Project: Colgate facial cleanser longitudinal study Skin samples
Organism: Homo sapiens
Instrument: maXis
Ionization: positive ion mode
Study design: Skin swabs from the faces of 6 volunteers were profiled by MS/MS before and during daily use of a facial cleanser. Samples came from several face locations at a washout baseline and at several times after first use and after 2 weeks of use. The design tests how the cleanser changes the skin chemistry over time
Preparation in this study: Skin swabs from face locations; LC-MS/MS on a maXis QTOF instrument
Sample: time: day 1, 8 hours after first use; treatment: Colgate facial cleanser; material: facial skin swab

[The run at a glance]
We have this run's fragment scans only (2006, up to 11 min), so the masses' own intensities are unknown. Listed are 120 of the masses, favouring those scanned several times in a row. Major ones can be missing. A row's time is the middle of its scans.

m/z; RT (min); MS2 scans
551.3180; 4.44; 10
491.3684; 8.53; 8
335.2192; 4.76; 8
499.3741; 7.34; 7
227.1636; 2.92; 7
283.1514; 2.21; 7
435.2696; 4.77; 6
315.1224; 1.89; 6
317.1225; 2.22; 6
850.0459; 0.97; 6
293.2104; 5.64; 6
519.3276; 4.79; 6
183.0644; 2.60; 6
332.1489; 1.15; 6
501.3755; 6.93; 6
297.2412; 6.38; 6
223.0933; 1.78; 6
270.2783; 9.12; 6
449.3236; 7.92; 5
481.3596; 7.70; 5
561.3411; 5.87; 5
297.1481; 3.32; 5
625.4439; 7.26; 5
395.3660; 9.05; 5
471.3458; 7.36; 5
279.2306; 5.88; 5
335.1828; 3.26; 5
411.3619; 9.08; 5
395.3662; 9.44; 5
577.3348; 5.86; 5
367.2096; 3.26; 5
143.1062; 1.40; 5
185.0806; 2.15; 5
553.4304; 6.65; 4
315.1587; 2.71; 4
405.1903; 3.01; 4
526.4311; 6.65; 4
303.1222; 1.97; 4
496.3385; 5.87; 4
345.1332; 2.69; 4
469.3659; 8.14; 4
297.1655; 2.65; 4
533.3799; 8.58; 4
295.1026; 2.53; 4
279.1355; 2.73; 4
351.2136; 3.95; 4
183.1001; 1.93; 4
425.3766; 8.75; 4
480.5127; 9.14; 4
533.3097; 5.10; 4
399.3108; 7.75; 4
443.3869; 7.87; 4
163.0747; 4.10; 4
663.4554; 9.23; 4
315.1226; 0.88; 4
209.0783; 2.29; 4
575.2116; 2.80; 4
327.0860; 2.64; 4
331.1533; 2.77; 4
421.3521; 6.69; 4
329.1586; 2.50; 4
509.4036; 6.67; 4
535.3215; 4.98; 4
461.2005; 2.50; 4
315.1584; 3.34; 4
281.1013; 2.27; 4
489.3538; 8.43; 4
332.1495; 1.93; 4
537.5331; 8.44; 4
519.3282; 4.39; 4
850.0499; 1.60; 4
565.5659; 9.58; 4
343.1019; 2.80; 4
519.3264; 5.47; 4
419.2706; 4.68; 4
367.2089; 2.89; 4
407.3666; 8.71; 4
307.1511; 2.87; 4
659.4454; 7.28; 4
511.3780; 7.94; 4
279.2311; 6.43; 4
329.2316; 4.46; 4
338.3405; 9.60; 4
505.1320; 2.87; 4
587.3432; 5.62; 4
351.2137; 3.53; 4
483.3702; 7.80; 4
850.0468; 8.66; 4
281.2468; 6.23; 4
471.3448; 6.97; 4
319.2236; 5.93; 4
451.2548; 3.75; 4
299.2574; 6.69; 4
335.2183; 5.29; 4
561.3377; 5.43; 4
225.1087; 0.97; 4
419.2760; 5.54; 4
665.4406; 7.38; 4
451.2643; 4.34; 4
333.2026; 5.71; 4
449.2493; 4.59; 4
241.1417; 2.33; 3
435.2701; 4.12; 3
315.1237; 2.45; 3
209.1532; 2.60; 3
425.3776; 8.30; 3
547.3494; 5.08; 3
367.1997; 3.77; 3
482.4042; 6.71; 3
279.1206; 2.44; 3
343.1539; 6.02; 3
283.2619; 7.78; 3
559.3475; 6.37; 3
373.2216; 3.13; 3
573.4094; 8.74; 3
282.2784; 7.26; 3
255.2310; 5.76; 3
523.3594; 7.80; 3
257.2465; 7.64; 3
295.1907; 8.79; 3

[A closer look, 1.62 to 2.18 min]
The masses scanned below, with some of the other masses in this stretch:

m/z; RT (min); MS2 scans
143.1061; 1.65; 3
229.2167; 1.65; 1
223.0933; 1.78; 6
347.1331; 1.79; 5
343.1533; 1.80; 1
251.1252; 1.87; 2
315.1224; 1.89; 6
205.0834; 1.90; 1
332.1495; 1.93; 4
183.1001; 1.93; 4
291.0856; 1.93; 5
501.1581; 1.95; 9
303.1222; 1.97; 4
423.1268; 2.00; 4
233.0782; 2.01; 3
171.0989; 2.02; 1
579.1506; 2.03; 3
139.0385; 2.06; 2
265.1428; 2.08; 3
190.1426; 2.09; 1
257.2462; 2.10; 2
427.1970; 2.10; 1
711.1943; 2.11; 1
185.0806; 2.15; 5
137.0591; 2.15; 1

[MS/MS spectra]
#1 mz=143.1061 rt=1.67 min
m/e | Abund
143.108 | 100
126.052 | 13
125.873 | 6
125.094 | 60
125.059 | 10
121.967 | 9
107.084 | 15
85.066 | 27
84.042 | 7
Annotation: Neutral losses: 2 H2O to 107.084. Small ions: 85.066 C5H9O+. Formula: undetermined. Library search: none.

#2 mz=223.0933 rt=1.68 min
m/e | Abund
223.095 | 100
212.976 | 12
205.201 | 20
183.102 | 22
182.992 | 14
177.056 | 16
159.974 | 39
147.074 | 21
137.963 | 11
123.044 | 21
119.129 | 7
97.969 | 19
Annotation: Ion formula probably C10H16NaO4+. A better scan would help confirm this.

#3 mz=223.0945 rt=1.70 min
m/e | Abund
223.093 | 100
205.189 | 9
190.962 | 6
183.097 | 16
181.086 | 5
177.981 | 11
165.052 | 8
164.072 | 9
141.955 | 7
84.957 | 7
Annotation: Ion formula probably C10H16NaO4+. A better scan would help confirm this.

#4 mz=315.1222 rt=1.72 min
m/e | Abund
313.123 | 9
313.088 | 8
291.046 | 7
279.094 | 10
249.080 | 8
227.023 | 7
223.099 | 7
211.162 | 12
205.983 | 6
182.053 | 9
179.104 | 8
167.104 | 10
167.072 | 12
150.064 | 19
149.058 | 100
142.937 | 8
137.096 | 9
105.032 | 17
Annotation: Tentatively Diethylene glycol dibenzoate, O=C(OCCOCCOC(=O)c1ccccc1)c1ccccc1 (C18H18O5, [M+H]+). A better scan would help confirm this. (p = 0.65).
Annotated peaks:
- 149.058: C9H9O2+
- 137.096: C9H13O+
- 105.032: C7H5O+
Candidates for C18H18O5 [M+H]+, with the chance of each:
- Diethylene glycol dibenzoate, O=C(OCCOCCOC(=O)c1ccccc1)c1ccccc1, p=65%
- other, p=35%

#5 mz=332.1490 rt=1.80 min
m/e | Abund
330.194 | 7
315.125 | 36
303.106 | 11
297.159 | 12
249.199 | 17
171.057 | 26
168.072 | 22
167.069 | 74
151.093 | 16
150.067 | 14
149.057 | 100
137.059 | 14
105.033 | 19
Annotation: Elutes with scan 4, and the two masses fit one molecule, C18H18O5, as [M+H]+ there and [M+NH4]+ here. That would make the ion C18H22NO5+.

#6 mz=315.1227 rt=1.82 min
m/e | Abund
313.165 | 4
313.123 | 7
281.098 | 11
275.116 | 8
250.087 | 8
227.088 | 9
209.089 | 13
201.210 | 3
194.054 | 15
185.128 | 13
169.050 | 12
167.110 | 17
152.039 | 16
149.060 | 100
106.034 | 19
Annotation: Tentatively Diethylene glycol dibenzoate, O=C(OCCOCCOC(=O)c1ccccc1)c1ccccc1 (C18H18O5, [M+H]+). A better scan would help confirm this. (p = 0.67).
Annotated peaks:
- 169.050: C8H9O4+
- 149.060: C9H9O2+
Candidates for C18H18O5 [M+H]+, with the chance of each:
- Diethylene glycol dibenzoate, O=C(OCCOCCOC(=O)c1ccccc1)c1ccccc1, p=67%
- 2-[2-(2-benzoyloxyethoxy)ethyl]benzoic acid, O=C(OCCOCCc1ccccc1C(=O)O)c1ccccc1, p=3%
- other, p=30%

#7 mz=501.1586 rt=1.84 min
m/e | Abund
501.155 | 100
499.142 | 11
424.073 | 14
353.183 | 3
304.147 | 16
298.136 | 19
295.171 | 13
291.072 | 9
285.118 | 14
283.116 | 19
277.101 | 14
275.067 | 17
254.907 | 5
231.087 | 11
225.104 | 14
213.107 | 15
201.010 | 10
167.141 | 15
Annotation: Ion formula probably C20H30NaO13+. This ion alone may not settle the call. (p = 0.70).
Annotated peaks:
- 501.155: C20H30NaO13+ (precursor)
- 291.072: C11H15O9+
- 285.118: C10H21O9+
- 231.087: C10H15O6+
- 167.141: C9H20NaO+

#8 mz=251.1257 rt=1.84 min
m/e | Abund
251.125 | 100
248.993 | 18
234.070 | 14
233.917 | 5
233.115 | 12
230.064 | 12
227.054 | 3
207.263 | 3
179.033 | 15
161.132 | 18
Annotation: Ion formula probably C12H20NaO4+. A better scan would help confirm this.

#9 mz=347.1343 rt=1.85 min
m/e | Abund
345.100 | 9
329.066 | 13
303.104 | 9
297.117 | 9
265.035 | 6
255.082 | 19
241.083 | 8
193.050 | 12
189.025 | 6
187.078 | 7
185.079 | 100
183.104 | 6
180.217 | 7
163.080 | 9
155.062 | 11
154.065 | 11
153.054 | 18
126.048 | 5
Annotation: Ion formula probably C15H23O9+. (p = 0.66).
Annotated peaks:
- 303.104: C13H19O8+ (loss of C2H4O)
- 297.117: C11H21O9+ (loss of C4H2)
- 185.079: C9H13O4+
- 153.054: C8H9O3+
Candidates for C15H22O9 [M+H]+, with the chance of each:
- COc1cc(COC2OC(CO)C(O)C(O)C2O)cc(OC)c1O, p=17%
- other, p=83%

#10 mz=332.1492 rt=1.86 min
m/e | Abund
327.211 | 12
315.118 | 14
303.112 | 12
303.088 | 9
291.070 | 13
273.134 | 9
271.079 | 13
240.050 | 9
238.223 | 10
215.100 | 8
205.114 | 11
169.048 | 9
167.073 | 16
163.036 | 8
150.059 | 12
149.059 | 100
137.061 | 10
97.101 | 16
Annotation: Comes out with scan 4, and the two masses fit one molecule, C18H18O5, as [M+H]+ there and [M+NH4]+ here. The ion is then C18H22NO5+.
Annotated peaks:
- 169.048: C8H9O4+
- 149.059: C9H9O2+
- 137.061: C8H9O2+
- 97.101: C7H13+

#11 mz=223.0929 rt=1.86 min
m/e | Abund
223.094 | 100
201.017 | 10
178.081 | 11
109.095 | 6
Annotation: Ion formula probably C10H16NaO4+. A better scan would help confirm this.

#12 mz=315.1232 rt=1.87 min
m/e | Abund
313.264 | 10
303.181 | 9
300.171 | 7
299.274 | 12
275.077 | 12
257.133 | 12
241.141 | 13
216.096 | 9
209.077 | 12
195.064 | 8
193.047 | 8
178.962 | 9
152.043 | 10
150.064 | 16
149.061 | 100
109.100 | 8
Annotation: [M+H]+ of C18H18O5, probably Diethylene glycol dibenzoate, O=C(OCCOCCOC(=O)c1ccccc1)c1ccccc1. A better scan would help confirm this. (p = 0.75).
Annotated peaks:
- 195.064: C10H11O4+
- 149.061: C9H9O2+ (piece *CCOC(=O)c1ccccc1)
- 109.100: C8H13+
Candidates for C18H18O5 [M+H]+, with the chance of each:
- Diethylene glycol dibenzoate, O=C(OCCOCCOC(=O)c1ccccc1)c1ccccc1, p=75%
- other, p=25%

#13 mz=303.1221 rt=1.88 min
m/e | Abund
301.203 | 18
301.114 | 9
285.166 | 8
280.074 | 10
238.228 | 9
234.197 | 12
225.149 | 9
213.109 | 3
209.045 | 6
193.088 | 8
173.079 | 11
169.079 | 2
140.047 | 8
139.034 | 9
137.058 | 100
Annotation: Likely formula C17H18O5 ([M+H]+, ion C17H19O5+). A better scan would help confirm this. (p = 0.74).
Annotated peaks:
- 209.045: C10H9O5+ (loss of C7H10)
- 137.058: C8H9O2+

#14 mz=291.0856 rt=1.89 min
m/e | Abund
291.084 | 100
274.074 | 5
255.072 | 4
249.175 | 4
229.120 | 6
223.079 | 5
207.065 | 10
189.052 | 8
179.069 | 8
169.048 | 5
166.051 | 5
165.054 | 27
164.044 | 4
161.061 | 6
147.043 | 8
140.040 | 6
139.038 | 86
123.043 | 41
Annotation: [M+H]+ of C15H14O6; a weak lead is epicatechin, Oc1cc(O)c2c(c1)OC(c1ccc(O)c(O)c1)C(O)C2 or something close to it. (p = 0.59). Likely class: Flavonoids. A better scan would help confirm this.
Annotated peaks:
- 291.084: C15H15O6+ (precursor)
- 207.065: C11H11O4+ (loss of C4H4O2)
- 179.069: C10H11O3+
- 165.054: C9H9O3+
- 147.043: C9H7O2+
- 139.038: C7H7O3+
- 123.043: C7H7O2+
Candidates for C15H14O6 [M+H]+, with the chance of each:
- epicatechin, Oc1cc(O)c2c(c1)OC(c1ccc(O)c(O)c1)C(O)C2, p=31%
- 2-(2,3-dihydroxyphenyl)-3,4-dihydro-2H-chromene-3,5,7-triol, Oc1cc(O)c2c(c1)OC(c1cccc(O)c1O)C(O)C2, p=4%
- other, p=65%

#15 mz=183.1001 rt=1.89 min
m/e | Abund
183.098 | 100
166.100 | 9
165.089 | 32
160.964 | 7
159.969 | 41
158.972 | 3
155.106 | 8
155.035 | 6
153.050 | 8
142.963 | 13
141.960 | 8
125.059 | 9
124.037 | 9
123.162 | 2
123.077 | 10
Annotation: Neutral losses: H2O to 165.089, CO to 155.106. Formula: undetermined. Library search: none.

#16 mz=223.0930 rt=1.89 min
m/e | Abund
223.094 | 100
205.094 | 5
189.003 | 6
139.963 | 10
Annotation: Ion formula probably C10H16NaO4+. A better scan would help confirm this.

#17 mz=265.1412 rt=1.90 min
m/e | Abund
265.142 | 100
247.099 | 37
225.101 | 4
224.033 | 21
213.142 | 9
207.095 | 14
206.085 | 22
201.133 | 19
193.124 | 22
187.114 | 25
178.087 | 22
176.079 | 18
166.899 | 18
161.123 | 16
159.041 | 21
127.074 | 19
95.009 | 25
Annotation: Ion formula probably C15H21O4+. A better scan would help confirm this. Some main peaks are unassigned, so the spectrum may be mixed.

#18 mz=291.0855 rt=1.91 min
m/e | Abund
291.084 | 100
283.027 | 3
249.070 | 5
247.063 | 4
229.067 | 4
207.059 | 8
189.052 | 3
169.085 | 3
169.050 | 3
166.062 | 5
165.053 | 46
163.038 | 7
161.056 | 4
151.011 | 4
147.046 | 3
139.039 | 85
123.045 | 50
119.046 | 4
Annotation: [M+H]+ of C15H14O6, probably epicatechin, Oc1cc(O)c2c(c1)OC(c1ccc(O)c(O)c1)C(O)C2. (p = 0.81).
Annotated peaks:
- 291.084: C15H15O6+ (precursor)
- 163.038: C9H7O3+
- 139.039: C7H7O3+
- 123.045: C7H7O2+
Candidates for C15H14O6 [M+H]+, with the chance of each:
- epicatechin, Oc1cc(O)c2c(c1)OC(c1ccc(O)c(O)c1)C(O)C2, p=81%
- other, p=19%

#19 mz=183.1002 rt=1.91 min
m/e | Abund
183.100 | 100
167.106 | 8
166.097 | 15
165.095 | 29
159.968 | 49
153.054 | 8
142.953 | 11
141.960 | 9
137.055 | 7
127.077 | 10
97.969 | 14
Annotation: Composition C10H15O3+; not identified further. A better scan would help confirm this. Some main peaks are unassigned, so the spectrum may be mixed.

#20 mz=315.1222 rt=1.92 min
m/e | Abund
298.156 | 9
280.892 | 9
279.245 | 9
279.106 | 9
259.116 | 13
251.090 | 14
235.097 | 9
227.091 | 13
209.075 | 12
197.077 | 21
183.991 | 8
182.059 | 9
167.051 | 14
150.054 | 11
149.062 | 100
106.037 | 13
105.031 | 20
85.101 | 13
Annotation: Ion formula probably C18H19O5+. Some main peaks are unassigned, so the spectrum may be mixed.

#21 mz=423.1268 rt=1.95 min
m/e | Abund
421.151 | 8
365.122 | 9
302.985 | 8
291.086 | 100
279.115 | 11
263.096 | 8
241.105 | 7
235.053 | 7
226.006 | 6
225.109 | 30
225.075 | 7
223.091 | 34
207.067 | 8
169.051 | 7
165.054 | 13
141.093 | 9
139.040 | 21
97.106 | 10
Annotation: [M+H]+ of C20H22O10; probably OCC1OC(Oc2cc(O)c3c(c2)OC(c2ccc(O)c(O)c2)C(O)C3)C(O)C1O or a near isomer. (p = 0.71).
Annotated peaks:
- 365.122: C18H21O8+ (loss of C2H2O2)
- 291.086: C15H15O6+
- 225.075: C11H13O5+
- 165.054: C9H9O3+
- 139.040: C7H7O3+

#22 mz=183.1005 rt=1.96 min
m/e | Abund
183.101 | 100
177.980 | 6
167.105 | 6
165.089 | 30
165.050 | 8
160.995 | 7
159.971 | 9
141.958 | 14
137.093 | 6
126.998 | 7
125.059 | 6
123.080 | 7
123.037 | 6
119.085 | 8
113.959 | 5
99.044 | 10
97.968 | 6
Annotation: Ion formula probably C10H15O3+.

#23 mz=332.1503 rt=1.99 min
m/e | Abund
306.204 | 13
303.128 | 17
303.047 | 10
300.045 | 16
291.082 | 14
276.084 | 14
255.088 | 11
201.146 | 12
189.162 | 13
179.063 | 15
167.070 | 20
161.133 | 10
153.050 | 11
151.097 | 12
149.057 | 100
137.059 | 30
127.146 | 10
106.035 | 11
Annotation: Elutes with scan 12, and the two masses fit one molecule, C18H18O5, as [M+H]+ there and [M+NH4]+ here. The ion is then C18H22NO5+.

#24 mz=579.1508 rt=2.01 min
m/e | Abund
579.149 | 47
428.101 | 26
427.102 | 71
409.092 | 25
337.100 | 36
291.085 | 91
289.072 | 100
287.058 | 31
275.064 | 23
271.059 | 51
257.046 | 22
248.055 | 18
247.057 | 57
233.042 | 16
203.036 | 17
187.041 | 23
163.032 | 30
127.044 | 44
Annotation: Ion formula probably C30H27O12+. A better scan would help confirm this. (p = 0.82).
Annotated peaks:
- 579.149: C30H27O12+ (precursor)
- 427.102: C22H19O9+
- 409.092: C22H17O8+
- 291.085: C15H15O6+
- 289.072: C15H13O6+
- 271.059: C15H11O5+
- 257.046: C14H9O5+
- 233.042: C12H9O5+
Candidates for C30H26O12 [M+H]+, with the chance of each:
- Oc1ccc(C2Oc3c(c(O)cc(O)c3-c3c(O)cc(O)c4c3OC(c3ccc(O)c(O)c3)C(O)C4)CC2O)cc1O, p=10%
- fisetinidol-(4alpha,6)-gallocatechin, Oc1ccc2c(c1)OC(c1ccc(O)c(O)c1)C(O)C2c1c(O)cc2c(c1O)CC(O)C(c1cc(O)c(O)c(O)c1)O2, p=4%
- Oc1ccc(C2Oc3cc(O)c(-c4c(O)cc(O)c5c4OC(c4ccc(O)c(O)c4)C(O)C5)c(O)c3CC2O)cc1O, p=3%
- other, p=83%

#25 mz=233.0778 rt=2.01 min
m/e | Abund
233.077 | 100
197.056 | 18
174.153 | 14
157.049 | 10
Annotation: Ion formula probably C11H14NaO4+. (p = 0.89).
Annotated peaks:
- 233.077: C11H14NaO4+ (precursor)
- 157.049: C7H9O4+ (loss of C4H5Na)

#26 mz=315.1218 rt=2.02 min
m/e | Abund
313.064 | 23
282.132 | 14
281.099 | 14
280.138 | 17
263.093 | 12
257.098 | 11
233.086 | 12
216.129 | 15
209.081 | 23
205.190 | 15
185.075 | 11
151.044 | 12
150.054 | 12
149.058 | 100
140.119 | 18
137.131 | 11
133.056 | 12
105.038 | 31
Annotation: Tentatively Diethylene glycol dibenzoate, O=C(OCCOCCOC(=O)c1ccccc1)c1ccccc1 (C18H18O5, [M+H]+). Some main peaks are unassigned, so the spectrum may be mixed.

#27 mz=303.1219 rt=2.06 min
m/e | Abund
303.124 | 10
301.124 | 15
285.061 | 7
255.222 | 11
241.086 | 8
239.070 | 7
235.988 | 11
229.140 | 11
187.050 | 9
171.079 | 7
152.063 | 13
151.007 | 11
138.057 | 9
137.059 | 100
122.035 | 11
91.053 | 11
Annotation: Ion formula probably C17H19O5+. (p = 0.55).
Annotated peaks:
- 303.124: C17H19O5+ (precursor)
- 241.086: C15H13O3+ (loss of C2H6O2)
- 239.070: C15H11O3+
- 137.059: C8H9O2+
- 91.053: C7H7+

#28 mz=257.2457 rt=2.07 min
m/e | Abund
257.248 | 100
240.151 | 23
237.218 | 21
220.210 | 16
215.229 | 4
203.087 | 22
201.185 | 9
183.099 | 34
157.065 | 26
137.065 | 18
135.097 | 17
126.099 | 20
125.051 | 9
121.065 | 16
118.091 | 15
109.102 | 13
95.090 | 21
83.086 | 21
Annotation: Ion formula probably C16H33O2+. A better scan would help confirm this. Some main peaks are unassigned, so the spectrum may be mixed.

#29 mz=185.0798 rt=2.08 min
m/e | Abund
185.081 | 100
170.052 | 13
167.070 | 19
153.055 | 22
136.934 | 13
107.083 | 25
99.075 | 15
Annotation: Composition C9H13O4+; not identified further. A better scan would help confirm this.

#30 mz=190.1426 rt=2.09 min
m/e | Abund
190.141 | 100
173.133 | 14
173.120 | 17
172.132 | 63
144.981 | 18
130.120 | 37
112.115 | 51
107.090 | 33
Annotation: Neutral losses: H2O to 172.132, C2H4O2 to 130.120. Formula: undetermined. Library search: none.

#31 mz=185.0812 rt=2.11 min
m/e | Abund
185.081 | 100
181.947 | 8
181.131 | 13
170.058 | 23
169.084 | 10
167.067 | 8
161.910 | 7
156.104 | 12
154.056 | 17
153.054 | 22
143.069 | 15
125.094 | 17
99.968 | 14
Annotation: Composition C9H13O4+; not identified further. A better scan would help confirm this.

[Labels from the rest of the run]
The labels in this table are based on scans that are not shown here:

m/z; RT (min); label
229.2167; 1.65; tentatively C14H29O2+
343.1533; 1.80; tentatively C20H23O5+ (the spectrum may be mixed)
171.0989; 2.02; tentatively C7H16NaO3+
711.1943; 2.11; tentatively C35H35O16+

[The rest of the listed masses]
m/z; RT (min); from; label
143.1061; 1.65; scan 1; unknown
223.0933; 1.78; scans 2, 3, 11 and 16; tentatively C10H16NaO4+
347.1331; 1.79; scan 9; tentatively C15H23O9+
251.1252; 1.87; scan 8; tentatively C12H20NaO4+
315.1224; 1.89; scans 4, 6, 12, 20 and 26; likely Diethylene glycol dibenzoate, C18H18O5 [M+H]+, usually a lab contaminant
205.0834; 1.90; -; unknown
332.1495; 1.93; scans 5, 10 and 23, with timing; probably [M+NH4]+ of the molecule that gives 315.1224 (likely Diethylene glycol dibenzoate), usually a lab contaminant
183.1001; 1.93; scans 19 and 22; probably C10H15O3+ (the spectrum may be mixed)
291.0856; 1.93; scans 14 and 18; likely epicatechin, C15H14O6 [M+H]+
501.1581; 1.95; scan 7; tentatively C20H30NaO13+
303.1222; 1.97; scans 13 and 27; probably C17H18O5 [M+H]+
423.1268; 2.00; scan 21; likely OCC1OC(Oc2cc(O)c3c(c2)OC(c2ccc(O)c(O)c2)C(O)C3)C(O)C1O or an isomer, C20H22O10 [M+H]+
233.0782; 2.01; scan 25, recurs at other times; tentatively C11H14NaO4+ (perhaps background, or a peak's tail)
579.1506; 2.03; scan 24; tentatively C30H27O12+
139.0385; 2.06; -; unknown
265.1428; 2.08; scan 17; tentatively C15H21O4+ (the spectrum may be mixed)
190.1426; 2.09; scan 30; unknown
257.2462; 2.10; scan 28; tentatively C16H33O2+ (the spectrum may be mixed)
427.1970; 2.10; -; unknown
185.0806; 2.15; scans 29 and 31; probably C9H13O4+
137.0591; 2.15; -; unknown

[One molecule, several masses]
- At 1.89 min, 2 masses probably come from one molecule, likely Diethylene glycol dibenzoate (C18H18O5), usually a lab contaminant: 315.1224 [M+H]+ and 332.1495 [M+NH4]+.